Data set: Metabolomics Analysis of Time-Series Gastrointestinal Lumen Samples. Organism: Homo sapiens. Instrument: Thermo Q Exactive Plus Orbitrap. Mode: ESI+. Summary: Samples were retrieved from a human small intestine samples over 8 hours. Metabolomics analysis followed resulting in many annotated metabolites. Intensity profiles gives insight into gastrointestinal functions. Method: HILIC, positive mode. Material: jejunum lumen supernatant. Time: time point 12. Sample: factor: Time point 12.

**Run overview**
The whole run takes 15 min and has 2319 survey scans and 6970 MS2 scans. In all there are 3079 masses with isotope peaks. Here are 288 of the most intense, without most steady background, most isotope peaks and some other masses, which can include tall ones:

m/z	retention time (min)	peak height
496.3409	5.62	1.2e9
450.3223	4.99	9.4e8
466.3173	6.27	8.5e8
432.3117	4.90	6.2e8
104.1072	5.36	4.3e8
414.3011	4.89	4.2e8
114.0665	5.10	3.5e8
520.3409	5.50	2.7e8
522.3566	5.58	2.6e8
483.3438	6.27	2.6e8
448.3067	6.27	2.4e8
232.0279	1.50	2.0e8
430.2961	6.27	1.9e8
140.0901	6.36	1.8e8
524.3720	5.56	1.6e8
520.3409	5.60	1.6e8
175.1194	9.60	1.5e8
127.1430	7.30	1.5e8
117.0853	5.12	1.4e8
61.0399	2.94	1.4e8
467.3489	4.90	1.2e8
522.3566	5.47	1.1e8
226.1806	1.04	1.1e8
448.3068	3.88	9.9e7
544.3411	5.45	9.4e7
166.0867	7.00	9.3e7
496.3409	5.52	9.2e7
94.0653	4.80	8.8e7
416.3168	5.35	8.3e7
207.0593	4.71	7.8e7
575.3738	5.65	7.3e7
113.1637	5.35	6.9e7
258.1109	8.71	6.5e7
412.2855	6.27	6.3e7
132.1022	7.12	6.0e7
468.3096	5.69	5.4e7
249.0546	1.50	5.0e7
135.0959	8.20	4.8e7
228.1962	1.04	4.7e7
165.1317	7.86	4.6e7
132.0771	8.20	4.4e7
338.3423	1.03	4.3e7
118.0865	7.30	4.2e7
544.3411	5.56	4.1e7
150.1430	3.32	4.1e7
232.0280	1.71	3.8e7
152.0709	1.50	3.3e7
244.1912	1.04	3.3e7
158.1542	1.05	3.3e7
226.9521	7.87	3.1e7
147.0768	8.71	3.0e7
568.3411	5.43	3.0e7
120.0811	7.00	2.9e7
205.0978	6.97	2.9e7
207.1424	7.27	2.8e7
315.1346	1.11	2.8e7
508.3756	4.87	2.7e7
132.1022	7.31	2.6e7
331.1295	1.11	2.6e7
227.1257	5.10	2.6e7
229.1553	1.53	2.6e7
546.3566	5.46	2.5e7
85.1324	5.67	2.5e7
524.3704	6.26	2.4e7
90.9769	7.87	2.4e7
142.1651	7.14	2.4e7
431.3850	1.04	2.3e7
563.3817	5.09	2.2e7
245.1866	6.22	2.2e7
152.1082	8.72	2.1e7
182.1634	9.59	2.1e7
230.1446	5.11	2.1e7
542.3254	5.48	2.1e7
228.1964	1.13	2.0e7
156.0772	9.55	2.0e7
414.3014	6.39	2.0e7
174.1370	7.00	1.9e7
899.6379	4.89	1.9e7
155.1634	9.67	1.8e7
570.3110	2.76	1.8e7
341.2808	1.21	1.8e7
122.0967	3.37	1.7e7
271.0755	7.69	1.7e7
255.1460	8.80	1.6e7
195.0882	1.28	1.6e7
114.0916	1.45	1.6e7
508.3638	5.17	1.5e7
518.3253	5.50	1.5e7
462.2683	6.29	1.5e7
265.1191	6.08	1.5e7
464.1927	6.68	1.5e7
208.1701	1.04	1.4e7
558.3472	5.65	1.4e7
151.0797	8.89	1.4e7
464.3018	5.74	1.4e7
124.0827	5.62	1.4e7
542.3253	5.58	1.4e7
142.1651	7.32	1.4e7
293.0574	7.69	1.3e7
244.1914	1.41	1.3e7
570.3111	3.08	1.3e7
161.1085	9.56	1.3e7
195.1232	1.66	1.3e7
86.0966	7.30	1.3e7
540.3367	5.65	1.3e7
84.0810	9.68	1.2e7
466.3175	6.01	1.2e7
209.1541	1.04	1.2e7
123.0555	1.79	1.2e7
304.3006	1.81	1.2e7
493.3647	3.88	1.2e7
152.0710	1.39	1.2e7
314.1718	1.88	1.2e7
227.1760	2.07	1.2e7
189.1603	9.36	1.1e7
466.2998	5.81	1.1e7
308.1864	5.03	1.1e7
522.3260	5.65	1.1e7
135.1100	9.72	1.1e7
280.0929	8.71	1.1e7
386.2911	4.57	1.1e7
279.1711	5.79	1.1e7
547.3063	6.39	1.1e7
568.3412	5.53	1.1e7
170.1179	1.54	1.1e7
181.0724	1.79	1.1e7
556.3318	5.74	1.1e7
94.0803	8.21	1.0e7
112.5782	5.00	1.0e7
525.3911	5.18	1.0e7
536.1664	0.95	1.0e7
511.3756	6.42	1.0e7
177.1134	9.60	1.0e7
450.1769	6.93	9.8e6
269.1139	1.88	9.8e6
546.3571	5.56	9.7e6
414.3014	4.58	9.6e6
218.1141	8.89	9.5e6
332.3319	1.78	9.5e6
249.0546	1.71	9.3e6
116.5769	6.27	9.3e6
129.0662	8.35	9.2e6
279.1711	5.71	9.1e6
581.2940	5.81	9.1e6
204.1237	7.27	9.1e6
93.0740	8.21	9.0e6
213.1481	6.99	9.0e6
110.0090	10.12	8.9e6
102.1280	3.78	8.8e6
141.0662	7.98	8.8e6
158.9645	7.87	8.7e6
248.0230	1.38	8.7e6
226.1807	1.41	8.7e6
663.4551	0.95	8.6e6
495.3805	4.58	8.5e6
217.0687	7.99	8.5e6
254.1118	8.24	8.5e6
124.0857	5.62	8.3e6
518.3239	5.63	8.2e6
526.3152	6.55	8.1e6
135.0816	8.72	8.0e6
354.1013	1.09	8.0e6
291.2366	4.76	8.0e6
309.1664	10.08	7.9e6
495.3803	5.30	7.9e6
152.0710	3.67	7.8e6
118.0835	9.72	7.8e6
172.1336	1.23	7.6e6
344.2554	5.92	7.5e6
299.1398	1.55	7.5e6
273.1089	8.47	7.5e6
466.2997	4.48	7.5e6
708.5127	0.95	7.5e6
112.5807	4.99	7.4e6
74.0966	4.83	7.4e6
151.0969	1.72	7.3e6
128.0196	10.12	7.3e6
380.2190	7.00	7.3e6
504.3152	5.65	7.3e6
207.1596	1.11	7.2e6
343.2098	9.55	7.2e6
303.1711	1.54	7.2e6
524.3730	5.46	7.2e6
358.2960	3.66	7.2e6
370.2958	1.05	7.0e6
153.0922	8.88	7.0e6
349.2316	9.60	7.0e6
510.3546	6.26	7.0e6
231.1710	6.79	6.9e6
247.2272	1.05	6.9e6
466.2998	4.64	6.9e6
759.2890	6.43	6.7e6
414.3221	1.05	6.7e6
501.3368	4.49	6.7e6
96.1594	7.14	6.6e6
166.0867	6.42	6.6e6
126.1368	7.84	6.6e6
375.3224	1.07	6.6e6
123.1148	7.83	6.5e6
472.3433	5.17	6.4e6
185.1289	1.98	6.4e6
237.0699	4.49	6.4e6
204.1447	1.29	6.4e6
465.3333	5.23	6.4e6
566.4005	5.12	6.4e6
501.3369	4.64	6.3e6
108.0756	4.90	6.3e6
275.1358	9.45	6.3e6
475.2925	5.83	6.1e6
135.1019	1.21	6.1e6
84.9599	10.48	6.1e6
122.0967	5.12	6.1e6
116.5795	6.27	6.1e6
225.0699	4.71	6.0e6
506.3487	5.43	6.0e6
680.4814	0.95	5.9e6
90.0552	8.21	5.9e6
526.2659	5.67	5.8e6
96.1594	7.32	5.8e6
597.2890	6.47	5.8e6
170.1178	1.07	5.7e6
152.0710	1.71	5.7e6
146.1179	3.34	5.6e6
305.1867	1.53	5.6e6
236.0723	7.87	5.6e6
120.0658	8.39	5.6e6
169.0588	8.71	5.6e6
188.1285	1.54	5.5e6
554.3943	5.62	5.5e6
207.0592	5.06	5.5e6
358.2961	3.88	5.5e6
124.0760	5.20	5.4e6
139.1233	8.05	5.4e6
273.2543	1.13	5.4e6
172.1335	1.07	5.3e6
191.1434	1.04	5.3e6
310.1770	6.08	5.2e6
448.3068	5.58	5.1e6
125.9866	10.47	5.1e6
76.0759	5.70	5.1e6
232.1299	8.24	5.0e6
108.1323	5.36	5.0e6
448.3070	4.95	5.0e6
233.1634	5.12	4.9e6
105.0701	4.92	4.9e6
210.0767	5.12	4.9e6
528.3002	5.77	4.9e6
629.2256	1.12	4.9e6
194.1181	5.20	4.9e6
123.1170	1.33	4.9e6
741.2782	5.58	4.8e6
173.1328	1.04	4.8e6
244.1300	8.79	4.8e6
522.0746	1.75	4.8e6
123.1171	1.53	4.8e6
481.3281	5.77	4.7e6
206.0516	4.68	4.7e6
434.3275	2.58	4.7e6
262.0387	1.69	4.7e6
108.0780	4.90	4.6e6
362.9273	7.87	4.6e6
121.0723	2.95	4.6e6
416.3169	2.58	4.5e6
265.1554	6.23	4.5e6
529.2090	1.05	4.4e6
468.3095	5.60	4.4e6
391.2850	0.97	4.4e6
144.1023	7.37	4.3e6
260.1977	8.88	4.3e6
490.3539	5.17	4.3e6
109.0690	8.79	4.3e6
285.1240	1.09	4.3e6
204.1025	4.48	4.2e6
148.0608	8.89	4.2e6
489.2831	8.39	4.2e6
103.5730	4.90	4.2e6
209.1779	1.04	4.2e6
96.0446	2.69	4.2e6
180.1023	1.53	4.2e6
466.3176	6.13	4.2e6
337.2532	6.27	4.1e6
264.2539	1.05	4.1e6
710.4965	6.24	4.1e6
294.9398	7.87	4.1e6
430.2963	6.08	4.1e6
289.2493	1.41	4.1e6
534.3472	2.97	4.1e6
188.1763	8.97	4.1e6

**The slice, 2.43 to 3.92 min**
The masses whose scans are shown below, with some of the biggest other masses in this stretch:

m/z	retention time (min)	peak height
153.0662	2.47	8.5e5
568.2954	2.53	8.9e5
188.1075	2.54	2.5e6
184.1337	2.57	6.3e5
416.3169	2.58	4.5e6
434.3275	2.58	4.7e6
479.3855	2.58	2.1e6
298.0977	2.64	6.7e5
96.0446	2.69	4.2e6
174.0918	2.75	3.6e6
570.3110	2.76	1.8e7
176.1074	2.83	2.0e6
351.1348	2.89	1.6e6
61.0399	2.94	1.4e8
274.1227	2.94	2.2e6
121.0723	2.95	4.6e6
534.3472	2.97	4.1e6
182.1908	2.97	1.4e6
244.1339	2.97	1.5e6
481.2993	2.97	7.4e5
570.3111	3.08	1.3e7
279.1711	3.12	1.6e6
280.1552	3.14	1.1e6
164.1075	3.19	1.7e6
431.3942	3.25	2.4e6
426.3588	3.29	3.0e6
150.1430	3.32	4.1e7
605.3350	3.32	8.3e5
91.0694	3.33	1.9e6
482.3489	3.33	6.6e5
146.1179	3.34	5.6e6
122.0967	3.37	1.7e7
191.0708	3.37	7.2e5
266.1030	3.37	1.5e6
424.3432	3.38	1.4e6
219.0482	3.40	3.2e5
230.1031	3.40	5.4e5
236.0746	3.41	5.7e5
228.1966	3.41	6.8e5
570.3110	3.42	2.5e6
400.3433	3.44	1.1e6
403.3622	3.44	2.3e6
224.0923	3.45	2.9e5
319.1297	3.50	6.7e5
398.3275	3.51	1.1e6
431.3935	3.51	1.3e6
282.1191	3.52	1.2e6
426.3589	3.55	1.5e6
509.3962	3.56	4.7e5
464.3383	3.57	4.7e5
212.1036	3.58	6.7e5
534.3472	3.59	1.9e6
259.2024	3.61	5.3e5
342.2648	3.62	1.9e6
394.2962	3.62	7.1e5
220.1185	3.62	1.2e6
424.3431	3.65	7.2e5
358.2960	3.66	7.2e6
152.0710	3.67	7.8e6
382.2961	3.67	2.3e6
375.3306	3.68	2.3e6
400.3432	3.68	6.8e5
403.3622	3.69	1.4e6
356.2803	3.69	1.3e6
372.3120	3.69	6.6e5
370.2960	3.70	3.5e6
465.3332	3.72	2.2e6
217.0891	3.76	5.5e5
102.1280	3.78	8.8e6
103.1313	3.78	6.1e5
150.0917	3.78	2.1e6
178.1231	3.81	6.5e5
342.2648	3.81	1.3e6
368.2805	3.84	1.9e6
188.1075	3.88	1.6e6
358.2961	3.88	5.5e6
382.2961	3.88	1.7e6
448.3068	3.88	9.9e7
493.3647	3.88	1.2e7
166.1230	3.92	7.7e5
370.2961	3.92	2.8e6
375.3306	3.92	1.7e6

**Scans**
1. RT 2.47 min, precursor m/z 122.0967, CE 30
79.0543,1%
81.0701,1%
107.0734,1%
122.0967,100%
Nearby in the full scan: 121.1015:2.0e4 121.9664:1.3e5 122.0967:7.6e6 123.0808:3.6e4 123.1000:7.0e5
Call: Ion formula C8H12N+; adduct and structure open.
Assigned peaks: 79.0543: C6H7+; 81.0701: C6H9+; 107.0734: C7H9N+•; 122.0967: C8H12N+ (precursor)

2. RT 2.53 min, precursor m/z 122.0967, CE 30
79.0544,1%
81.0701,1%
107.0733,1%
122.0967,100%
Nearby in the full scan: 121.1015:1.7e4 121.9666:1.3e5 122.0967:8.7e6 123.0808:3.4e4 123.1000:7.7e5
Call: Ion formula C8H12N+; adduct and structure open.
Assigned peaks: 79.0544: C6H7+; 81.0701: C6H9+; 107.0733: C7H9N+•; 122.0967: C8H12N+ (precursor)

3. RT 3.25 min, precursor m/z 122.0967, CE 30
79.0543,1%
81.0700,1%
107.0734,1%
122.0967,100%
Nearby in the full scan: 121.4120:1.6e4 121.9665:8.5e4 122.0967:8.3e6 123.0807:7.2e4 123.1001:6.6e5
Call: Ion formula C8H12N+; adduct and structure open. Likely class: Pyridines and derivatives.
Assigned peaks: 79.0543: C6H7+; 81.0700: C6H9+; 107.0734: C7H9N+•; 122.0967: C8H12N+ (precursor)

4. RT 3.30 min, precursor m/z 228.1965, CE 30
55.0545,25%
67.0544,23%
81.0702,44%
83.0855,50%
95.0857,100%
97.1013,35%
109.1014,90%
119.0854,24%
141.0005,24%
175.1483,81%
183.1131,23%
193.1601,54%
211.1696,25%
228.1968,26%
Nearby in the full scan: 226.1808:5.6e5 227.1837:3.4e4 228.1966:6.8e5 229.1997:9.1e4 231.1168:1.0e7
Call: Ion formula C13H26NO2+; adduct and structure open.
Assigned peaks: 55.0545: C4H7+; 67.0544: C5H7+; 81.0702: C6H9+; 83.0855: C6H11+; 95.0857: C7H11+; 97.1013: C7H13+; 109.1014: C8H13+; 119.0854: C9H11+; 175.1483: C13H19+; 193.1601: C13H21O+; 211.1696: C13H23O2+; 228.1968: C13H26NO2+ (precursor)

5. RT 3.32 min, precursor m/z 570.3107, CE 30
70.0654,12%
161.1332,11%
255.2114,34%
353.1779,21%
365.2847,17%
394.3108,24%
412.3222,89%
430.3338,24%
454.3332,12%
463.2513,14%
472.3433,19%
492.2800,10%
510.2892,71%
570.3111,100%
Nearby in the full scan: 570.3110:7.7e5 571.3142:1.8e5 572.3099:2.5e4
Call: Likely formula C29H47NO8S ([M+H]+, ion C29H48NO8S+). Likely class: Steroids and steroid derivatives.
Assigned peaks: 70.0654: C4H8N+; 161.1332: C12H17+; 255.2114: C19H27+; 365.2847: C26H37O+; 394.3108: C27H40NO+; 412.3222: C27H42NO2+; 430.3338: C27H44NO3+; 463.2513: C26H39O5S+; 472.3433: C29H46NO4+; 492.2800: C27H42NO5S+; 510.2892: C27H44NO6S+; 570.3111: C29H48NO8S+ (precursor)

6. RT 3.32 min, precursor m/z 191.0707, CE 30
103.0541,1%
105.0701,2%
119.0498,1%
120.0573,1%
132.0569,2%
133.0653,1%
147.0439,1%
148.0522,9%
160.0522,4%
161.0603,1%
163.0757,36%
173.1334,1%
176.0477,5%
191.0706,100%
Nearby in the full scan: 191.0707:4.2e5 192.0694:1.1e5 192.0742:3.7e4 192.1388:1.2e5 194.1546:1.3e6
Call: Ion formula C11H11O3+; adduct and structure open. Likely class: Cinnamic acids and derivatives.
Assigned peaks: 105.0701: C8H9+; 148.0522: C9H8O2+•; 160.0522: C10H8O2+•; 163.0757: C10H11O2+; 176.0477: C10H8O3+•; 191.0706: C11H11O3+ (precursor)

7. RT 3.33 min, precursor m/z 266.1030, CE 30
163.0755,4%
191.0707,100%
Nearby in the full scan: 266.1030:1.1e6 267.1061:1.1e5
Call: Ion formula C13H16NO5+; adduct and structure open.
Assigned peaks: 163.0755: C10H11O2+; 191.0707: C11H11O3+

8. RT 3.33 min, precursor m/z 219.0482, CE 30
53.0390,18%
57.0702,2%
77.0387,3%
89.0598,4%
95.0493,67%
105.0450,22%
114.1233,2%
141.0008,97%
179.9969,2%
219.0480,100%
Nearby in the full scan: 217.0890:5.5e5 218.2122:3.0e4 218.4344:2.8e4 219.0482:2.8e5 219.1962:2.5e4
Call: Likely formula C12H10O2S ([M+H]+, ion C12H11O2S+). Likely class: Benzene and substituted derivatives.
Ranked candidates for C12H10O2S [M+H]+: Diphenylsulfone, O=S(=O)(c1ccccc1)c1ccccc1 (45%); not listed (55%)
Assigned peaks: 53.0390: C4H5+; 95.0493: C6H7O+; 141.0008: C6H5O2S+; 219.0480: C12H11O2S+ (precursor)

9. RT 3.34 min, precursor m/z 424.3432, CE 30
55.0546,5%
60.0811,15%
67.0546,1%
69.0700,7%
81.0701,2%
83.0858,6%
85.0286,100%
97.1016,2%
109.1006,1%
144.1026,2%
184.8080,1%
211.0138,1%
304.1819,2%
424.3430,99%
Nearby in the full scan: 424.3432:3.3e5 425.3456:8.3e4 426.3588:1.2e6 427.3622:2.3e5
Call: Ion formula C25H46NO4+; adduct and structure open.
Assigned peaks: 55.0546: C4H7+; 60.0811: C3H10N+; 69.0700: C5H9+; 83.0858: C6H11+; 85.0286: C4H5O2+; 424.3430: C25H46NO4+ (precursor)

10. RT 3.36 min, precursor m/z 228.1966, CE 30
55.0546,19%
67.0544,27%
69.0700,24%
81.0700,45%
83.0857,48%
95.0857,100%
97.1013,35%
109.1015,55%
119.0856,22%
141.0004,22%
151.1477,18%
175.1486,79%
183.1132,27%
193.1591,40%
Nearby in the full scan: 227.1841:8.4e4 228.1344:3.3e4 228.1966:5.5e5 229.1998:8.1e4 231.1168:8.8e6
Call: Ion formula C13H26NO2+; adduct and structure open. Likely class: Fatty Acyls.
Assigned peaks: 55.0546: C4H7+; 67.0544: C5H7+; 69.0700: C5H9+; 81.0700: C6H9+; 83.0857: C6H11+; 95.0857: C7H11+; 97.1013: C7H13+; 109.1015: C8H13+; 119.0856: C9H11+; 151.1477: C11H19+; 175.1486: C13H19+; 193.1591: C13H21O+

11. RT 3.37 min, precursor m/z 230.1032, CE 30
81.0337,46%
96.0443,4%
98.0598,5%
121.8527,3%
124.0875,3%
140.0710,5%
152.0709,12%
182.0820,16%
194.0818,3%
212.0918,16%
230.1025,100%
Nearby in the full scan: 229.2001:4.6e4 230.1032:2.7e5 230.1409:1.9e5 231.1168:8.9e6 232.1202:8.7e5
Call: Best ion formula, uncertain: C10H16NO5+.
Ranked candidates for C10H17NO6 [M+H-H2O]+: C=CC(=O)N(C)C1C(O)OC(CO)C(O)C1O (10%); CC(=O)N(C(C)=O)C1COC(CO)C(O)C1O (in silico) (5%); not listed (85%)
Assigned peaks: 81.0337: C5H5O+; 96.0443: C5H6NO+; 98.0598: C5H8NO+; 140.0710: C7H10NO2+; 152.0709: C8H10NO2+; 182.0820: C9H12NO3+; 194.0818: C10H12NO3+; 212.0918: C10H14NO4+; 230.1025: C10H16NO5+ (precursor)

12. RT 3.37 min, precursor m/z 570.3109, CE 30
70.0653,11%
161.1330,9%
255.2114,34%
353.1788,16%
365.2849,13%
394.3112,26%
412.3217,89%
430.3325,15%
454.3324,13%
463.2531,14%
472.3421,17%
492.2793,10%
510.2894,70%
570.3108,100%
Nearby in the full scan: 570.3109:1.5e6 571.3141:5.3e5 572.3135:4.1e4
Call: Likely formula C29H47NO8S ([M+H]+, ion C29H48NO8S+). Likely class: Steroids and steroid derivatives.
Assigned peaks: 70.0653: C4H8N+; 161.1330: C12H17+; 255.2114: C19H27+; 353.1788: C19H29O4S+; 365.2849: C26H37O+; 394.3112: C27H40NO+; 412.3217: C27H42NO2+; 430.3325: C27H44NO3+; 463.2531: C26H39O5S+; 472.3421: C29H46NO4+; 492.2793: C27H42NO5S+; 510.2894: C27H44NO6S+; 570.3108: C29H48NO8S+ (precursor)

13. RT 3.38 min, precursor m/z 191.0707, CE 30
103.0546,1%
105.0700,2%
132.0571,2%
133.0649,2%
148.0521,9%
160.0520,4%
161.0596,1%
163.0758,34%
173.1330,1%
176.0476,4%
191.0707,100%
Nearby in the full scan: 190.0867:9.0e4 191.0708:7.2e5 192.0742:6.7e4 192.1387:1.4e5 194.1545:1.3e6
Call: Comes out with scan 7, which has this ion among its fragments, so it may be a piece formed before the scan. Going by this scan only: Ion formula C11H11O3+; adduct and structure open. Likely class: Cinnamic acids and derivatives.
Assigned peaks: 105.0700: C8H9+; 133.0649: C9H9O+; 148.0521: C9H8O2+•; 160.0520: C10H8O2+•; 163.0758: C10H11O2+; 176.0476: C10H8O3+•; 191.0707: C11H11O3+ (precursor)

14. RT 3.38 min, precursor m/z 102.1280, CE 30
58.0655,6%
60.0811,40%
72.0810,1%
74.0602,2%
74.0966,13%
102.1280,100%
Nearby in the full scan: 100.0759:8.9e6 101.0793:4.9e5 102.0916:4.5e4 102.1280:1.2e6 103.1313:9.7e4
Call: Ion formula C6H16N+; adduct and structure open. Likely class: Organonitrogen compounds.
Assigned peaks: 58.0655: C3H8N+; 60.0811: C3H10N+; 74.0966: C4H12N+; 102.1280: C6H16N+ (precursor)

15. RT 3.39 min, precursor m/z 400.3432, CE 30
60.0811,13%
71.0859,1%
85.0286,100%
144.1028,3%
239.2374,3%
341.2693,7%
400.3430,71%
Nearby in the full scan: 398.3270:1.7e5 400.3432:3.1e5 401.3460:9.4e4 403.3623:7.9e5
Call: Ion formula C23H46NO4+; adduct and structure open.
Assigned peaks: 60.0811: C3H10N+; 85.0286: C4H5O2+; 341.2693: C20H37O4+; 400.3430: C23H46NO4+ (precursor)

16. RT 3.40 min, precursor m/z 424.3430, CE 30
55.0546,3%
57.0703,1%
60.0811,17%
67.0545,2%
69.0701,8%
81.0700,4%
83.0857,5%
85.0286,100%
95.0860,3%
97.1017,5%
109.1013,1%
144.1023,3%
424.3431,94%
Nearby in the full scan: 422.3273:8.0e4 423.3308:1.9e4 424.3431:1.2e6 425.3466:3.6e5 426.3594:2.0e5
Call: Ion formula C25H46NO4+; adduct and structure open. Likely class: Fatty Acyls.
Assigned peaks: 60.0811: C3H10N+; 69.0701: C5H9+; 83.0857: C6H11+; 85.0286: C4H5O2+; 97.1017: C7H13+; 424.3431: C25H46NO4+ (precursor)

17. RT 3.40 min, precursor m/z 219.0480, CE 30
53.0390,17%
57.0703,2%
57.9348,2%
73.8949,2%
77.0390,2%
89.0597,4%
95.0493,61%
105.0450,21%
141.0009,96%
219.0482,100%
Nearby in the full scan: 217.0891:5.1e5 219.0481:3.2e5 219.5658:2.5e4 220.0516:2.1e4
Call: Likely formula C12H10O2S ([M+H]+, ion C12H11O2S+). Likely class: Benzene and substituted derivatives.
Ranked candidates for C12H10O2S [M+H]+: Diphenylsulfone, O=S(=O)(c1ccccc1)c1ccccc1 (45%); not listed (55%)
Assigned peaks: 53.0390: C4H5+; 95.0493: C6H7O+; 141.0009: C6H5O2S+; 219.0482: C12H11O2S+ (precursor)

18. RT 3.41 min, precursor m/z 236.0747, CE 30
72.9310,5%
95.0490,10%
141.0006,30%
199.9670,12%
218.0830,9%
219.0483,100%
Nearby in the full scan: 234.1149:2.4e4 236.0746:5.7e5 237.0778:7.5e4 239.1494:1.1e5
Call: Best structure, with high confidence: Diphenylsulfone, O=S(=O)(c1ccccc1)c1ccccc1 (C12H10O2S, [M+NH4]+).
Ranked candidates for C12H10O2S [M+NH4]+: Diphenylsulfone, O=S(=O)(c1ccccc1)c1ccccc1 (94%); not listed (6%)
Assigned peaks: 95.0490: C6H7O+; 141.0006: C6H5O2S+; 219.0483: C12H11O2S+

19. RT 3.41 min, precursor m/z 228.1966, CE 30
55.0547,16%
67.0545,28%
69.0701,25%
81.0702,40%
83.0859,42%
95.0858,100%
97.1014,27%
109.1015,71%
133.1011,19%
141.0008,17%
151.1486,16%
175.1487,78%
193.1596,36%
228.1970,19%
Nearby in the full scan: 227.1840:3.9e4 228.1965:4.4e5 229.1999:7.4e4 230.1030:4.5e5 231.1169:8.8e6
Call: Ion formula C13H26NO2+; adduct and structure open. Likely class: Fatty Acyls.
Assigned peaks: 55.0547: C4H7+; 67.0545: C5H7+; 69.0701: C5H9+; 81.0702: C6H9+; 83.0859: C6H11+; 95.0858: C7H11+; 97.1014: C7H13+; 109.1015: C8H13+; 133.1011: C10H13+; 151.1486: C11H19+; 175.1487: C13H19+; 193.1596: C13H21O+; 228.1970: C13H26NO2+ (precursor)

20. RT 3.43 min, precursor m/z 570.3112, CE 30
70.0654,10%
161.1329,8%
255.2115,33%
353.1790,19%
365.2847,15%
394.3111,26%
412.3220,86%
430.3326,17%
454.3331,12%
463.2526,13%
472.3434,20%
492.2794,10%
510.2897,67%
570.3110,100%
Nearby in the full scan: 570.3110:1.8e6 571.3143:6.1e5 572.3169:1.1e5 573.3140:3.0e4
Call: Likely formula C29H47NO8S ([M+H]+, ion C29H48NO8S+). Likely class: Steroids and steroid derivatives.
Assigned peaks: 70.0654: C4H8N+; 161.1329: C12H17+; 255.2115: C19H27+; 353.1790: C19H29O4S+; 365.2847: C26H37O+; 394.3111: C27H40NO+; 412.3220: C27H42NO2+; 430.3326: C27H44NO3+; 463.2526: C26H39O5S+; 472.3434: C29H46NO4+; 492.2794: C27H42NO5S+; 510.2897: C27H44NO6S+; 570.3110: C29H48NO8S+ (precursor)

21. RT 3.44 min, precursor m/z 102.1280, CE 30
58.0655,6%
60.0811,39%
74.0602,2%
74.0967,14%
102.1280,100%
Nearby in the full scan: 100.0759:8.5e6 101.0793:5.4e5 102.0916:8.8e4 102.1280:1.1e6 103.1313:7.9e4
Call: Ion formula C6H16N+; adduct and structure open. Likely class: Organonitrogen compounds.
Assigned peaks: 58.0655: C3H8N+; 60.0811: C3H10N+; 74.0967: C4H12N+; 102.1280: C6H16N+ (precursor)

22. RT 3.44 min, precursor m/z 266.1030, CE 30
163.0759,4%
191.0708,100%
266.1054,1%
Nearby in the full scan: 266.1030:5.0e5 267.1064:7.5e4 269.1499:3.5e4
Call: Ion formula C13H16NO5+; adduct and structure open.
Assigned peaks: 191.0708: C11H11O3+; 266.1054: C13H16NO5+ (precursor)

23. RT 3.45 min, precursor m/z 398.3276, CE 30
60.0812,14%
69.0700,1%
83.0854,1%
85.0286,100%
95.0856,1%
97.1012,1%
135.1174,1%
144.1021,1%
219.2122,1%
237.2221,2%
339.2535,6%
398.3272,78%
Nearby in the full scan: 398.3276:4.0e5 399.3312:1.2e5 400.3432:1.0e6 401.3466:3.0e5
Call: Ion formula C23H44NO4+; adduct and structure open. Likely class: Fatty Acyls.
Assigned peaks: 60.0812: C3H10N+; 85.0286: C4H5O2+; 339.2535: C20H35O4+; 398.3272: C23H44NO4+ (precursor)

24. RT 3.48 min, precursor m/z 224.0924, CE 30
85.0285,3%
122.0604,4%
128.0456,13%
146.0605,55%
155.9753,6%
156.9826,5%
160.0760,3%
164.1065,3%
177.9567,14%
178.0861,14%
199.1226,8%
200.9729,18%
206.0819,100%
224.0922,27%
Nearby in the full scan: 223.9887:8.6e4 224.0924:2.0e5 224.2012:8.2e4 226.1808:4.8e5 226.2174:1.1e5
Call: Likely formula C11H13NO4 ([M+H]+, ion C11H14NO4+).
Assigned peaks: 146.0605: C9H8NO+; 178.0861: C10H12NO2+; 206.0819: C11H12NO3+; 224.0922: C11H14NO4+ (precursor)

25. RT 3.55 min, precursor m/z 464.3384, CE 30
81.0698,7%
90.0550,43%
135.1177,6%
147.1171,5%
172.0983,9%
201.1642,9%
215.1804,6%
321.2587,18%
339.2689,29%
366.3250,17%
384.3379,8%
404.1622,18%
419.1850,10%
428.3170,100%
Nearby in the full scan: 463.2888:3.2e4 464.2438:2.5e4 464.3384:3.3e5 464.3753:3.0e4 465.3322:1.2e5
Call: Tentatively Alanine conjugated chenodeoxycholic acid, CC(NC(=O)CCC(C)C1CCC2C3C(O)CC4CC(O)CCC4(C)C3CCC12C)C(=O)O or a related isomer (C27H45NO5, [M+H]+). Likely class: Steroids and steroid derivatives.
Assigned peaks: 81.0698: C6H9+; 90.0550: C3H8NO2+; 135.1177: C10H15+; 147.1171: C11H15+; 172.0983: C8H14NO3+; 201.1642: C15H21+; 215.1804: C16H23+; 321.2587: C24H33+; 339.2689: C24H35O+; 428.3170: C27H42NO3+

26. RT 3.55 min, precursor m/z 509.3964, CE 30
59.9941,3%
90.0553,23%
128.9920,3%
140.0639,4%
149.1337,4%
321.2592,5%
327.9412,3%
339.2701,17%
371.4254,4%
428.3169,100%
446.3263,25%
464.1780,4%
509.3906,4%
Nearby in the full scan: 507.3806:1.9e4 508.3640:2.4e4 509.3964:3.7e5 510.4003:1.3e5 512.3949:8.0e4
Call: Candidate ion formulas, none certain: C29H53N2O5+, score 0.32. Small ions: 90.0553 C3H8NO2+.

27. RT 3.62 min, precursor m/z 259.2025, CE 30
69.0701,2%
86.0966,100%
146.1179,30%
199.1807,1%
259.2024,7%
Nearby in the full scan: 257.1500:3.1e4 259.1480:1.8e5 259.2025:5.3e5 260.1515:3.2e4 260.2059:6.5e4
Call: Tentatively Leu-leu-ome, COC(=O)C(CC(C)C)NC(=O)C(N)CC(C)C or a related isomer (C13H26N2O3, [M+H]+). Likely class: Carboxylic acids and derivatives.
Assigned peaks: 86.0966: C5H12N+; 146.1179: C7H16NO2+; 259.2024: C13H27N2O3+ (precursor)

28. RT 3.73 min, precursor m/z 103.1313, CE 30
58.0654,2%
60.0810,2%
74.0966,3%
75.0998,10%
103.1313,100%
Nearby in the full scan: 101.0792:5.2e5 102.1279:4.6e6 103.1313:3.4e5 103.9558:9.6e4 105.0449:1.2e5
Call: Ion formula C6H16N+; adduct and structure open. The selected precursor is its M+1 isotope peak.

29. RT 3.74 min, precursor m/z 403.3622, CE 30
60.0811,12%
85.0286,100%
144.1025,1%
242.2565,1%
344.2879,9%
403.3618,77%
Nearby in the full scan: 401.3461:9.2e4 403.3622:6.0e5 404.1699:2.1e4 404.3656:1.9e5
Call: Small ions: 85.0286 C4H5O2+, 60.0811 C3H10N+. Often a marker: 85.0286 (the acylcarnitine marker); isomers are possible.

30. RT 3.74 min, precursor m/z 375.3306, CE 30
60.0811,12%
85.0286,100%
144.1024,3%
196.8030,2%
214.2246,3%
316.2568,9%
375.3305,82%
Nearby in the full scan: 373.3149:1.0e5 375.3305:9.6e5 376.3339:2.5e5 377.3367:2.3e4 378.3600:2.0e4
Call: Small ions: 85.0286 C4H5O2+, 60.0811 C3H10N+. Often a marker: 85.0286 (the acylcarnitine marker); isomers are possible.

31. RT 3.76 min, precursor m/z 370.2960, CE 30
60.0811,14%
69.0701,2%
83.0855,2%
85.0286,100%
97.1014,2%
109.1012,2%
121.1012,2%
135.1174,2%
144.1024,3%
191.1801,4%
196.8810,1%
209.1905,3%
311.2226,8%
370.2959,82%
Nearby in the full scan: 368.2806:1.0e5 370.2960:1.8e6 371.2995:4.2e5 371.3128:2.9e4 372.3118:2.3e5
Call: Likely formula C21H40NO4 ([M]+, ion C21H40NO4+). Likely class: Fatty Acyls.
Assigned peaks: 60.0811: C3H10N+; 85.0286: C4H5O2+; 311.2226: C18H31O4+; 370.2959: C21H40NO4+ (precursor)

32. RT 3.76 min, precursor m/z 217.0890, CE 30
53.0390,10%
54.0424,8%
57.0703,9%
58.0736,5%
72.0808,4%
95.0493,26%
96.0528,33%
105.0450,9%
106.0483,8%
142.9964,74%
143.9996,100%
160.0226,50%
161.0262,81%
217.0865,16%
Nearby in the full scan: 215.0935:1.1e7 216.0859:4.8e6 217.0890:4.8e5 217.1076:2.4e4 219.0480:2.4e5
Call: Probably not a sample metabolite as such: magnesium adduct ion, MgC4H16N3O4Na+.

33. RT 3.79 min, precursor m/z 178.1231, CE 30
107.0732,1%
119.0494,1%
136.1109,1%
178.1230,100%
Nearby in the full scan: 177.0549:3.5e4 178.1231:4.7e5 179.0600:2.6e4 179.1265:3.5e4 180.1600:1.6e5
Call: Likely formula C11H15NO ([M+H]+, ion C11H16NO+).
Ranked candidates for C11H15NO [M+H]+: 1-(3-ethyl-6,7-dihydro-5H-pyrrolizin-1-yl)ethanone, CCc1cc(C(C)=O)c2n1CCC2 (9%); 4-propyl-1,3,3a,7a-tetrahydroindol-2-one, CCCC1=CC=CC2NC(=O)CC12 (4%); not listed (87%)
Assigned peaks: 107.0732: C7H9N+•; 119.0494: C8H7O+; 178.1230: C11H16NO+ (precursor)

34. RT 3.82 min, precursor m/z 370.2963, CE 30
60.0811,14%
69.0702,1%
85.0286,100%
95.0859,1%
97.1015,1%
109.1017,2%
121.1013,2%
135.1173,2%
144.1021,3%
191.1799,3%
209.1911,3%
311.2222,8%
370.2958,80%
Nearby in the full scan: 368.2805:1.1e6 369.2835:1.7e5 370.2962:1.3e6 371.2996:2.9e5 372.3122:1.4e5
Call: Likely formula C21H40NO4 ([M]+, ion C21H40NO4+). Likely class: Fatty Acyls.
Assigned peaks: 60.0811: C3H10N+; 85.0286: C4H5O2+; 311.2222: C18H31O4+; 370.2958: C21H40NO4+ (precursor)

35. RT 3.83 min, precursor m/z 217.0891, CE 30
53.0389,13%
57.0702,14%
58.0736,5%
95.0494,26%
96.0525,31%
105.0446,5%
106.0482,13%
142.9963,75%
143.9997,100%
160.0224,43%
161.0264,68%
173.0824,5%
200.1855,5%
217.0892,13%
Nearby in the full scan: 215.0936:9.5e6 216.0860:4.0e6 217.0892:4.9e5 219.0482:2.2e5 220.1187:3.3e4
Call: Probably not a sample metabolite as such: magnesium adduct ion, MgC4H16N3O4Na+.

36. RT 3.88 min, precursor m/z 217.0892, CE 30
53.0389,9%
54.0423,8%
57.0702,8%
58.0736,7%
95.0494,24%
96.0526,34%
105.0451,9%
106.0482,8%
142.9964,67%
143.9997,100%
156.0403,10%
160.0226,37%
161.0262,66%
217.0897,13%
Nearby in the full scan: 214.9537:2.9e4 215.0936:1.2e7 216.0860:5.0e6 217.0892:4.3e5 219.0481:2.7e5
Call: Probably not a sample metabolite as such: magnesium adduct ion, MgC4H16N3O4Na+.

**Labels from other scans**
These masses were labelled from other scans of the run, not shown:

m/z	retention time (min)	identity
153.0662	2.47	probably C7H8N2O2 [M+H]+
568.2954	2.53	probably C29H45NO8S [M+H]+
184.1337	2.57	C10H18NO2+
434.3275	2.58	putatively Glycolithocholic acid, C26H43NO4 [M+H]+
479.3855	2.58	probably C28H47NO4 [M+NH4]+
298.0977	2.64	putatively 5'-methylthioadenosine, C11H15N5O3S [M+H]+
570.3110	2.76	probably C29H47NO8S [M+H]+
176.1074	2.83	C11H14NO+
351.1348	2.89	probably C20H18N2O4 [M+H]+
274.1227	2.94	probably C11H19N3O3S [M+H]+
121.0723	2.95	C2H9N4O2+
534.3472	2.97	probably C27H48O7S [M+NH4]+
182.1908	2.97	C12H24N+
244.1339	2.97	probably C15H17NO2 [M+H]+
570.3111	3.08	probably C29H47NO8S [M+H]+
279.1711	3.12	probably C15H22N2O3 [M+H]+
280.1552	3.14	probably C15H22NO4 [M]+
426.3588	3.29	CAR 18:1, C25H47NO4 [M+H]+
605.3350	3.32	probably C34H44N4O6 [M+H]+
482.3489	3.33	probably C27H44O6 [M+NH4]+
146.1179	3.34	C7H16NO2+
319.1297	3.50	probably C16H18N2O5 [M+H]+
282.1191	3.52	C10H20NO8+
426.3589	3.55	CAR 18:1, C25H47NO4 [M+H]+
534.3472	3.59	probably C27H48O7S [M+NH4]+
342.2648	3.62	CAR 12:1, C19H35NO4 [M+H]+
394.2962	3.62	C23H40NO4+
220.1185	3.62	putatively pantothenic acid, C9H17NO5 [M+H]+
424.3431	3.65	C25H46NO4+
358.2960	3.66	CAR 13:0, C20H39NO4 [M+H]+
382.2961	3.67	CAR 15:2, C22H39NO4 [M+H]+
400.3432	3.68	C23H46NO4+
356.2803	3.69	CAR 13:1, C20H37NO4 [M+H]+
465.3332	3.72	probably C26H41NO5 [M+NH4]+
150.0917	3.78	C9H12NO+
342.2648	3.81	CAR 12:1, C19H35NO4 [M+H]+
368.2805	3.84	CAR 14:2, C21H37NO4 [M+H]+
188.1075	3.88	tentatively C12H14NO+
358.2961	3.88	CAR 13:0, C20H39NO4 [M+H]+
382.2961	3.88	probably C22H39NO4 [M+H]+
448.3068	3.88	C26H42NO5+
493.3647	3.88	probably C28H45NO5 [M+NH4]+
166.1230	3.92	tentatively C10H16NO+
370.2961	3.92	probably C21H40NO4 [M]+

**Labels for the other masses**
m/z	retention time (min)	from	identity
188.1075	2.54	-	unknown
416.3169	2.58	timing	probably [M+H-H2O]+ of the molecule that gives 434.3275 (putatively Glycolithocholic acid)
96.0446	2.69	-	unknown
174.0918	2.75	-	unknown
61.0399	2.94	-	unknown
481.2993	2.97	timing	probably [M+H-2H2O]+ of the molecule that gives 534.3472 (C27H48O7S)
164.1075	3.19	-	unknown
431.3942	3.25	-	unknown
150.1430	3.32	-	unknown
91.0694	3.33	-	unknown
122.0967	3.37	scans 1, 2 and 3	C8H12N+
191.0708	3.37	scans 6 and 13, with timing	C11H11O3+, probably an in-source fragment of the molecule that gives 266.1030 (C13H16NO5+)
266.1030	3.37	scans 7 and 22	C13H16NO5+
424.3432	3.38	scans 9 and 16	C25H46NO4+
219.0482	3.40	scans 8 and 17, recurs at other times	probably C12H10O2S [M+H]+ (perhaps background, or a peak's tail)
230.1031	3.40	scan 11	tentatively C10H16NO5+
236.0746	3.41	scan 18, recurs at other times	Diphenylsulfone, C12H10O2S [M+NH4]+, usually a lab contaminant (perhaps background, or a peak's tail)
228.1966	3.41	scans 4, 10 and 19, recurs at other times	C13H26NO2+ (perhaps background, or a peak's tail)
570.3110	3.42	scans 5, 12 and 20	probably C29H47NO8S [M+H]+
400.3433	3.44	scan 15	C23H46NO4+
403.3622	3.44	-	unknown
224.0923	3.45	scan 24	probably C11H13NO4 [M+H]+
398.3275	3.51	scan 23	C23H44NO4+
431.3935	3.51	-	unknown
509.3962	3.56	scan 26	unknown
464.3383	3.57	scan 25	tentatively Alanine conjugated chenodeoxycholic acid or an isomer, C27H45NO5 [M+H]+
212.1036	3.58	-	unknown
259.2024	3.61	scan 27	tentatively Leu-leu-ome or an isomer, C13H26N2O3 [M+H]+
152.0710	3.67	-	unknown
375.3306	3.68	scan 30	unknown
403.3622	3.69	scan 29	unknown
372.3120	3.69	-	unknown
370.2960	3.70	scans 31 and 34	probably C21H40NO4 [M]+
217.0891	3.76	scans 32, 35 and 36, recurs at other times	probably a magnesium adduct ion (perhaps background, or a peak's tail)
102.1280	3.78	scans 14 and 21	C6H16N+
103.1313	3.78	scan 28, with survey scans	probably an isotope peak of 102.1280
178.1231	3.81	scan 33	probably C11H15NO [M+H]+
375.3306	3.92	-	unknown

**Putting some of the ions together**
- At 2.58 min, 2 masses probably come from one molecule, putatively Glycolithocholic acid (C26H43NO4): 434.3275 [M+H]+ and 416.3169 [M+H-H2O]+.
- At 2.97 min, 2 masses probably come from one molecule, C27H48O7S: 534.3472 [M+NH4]+ and 481.2993 [M+H-2H2O]+.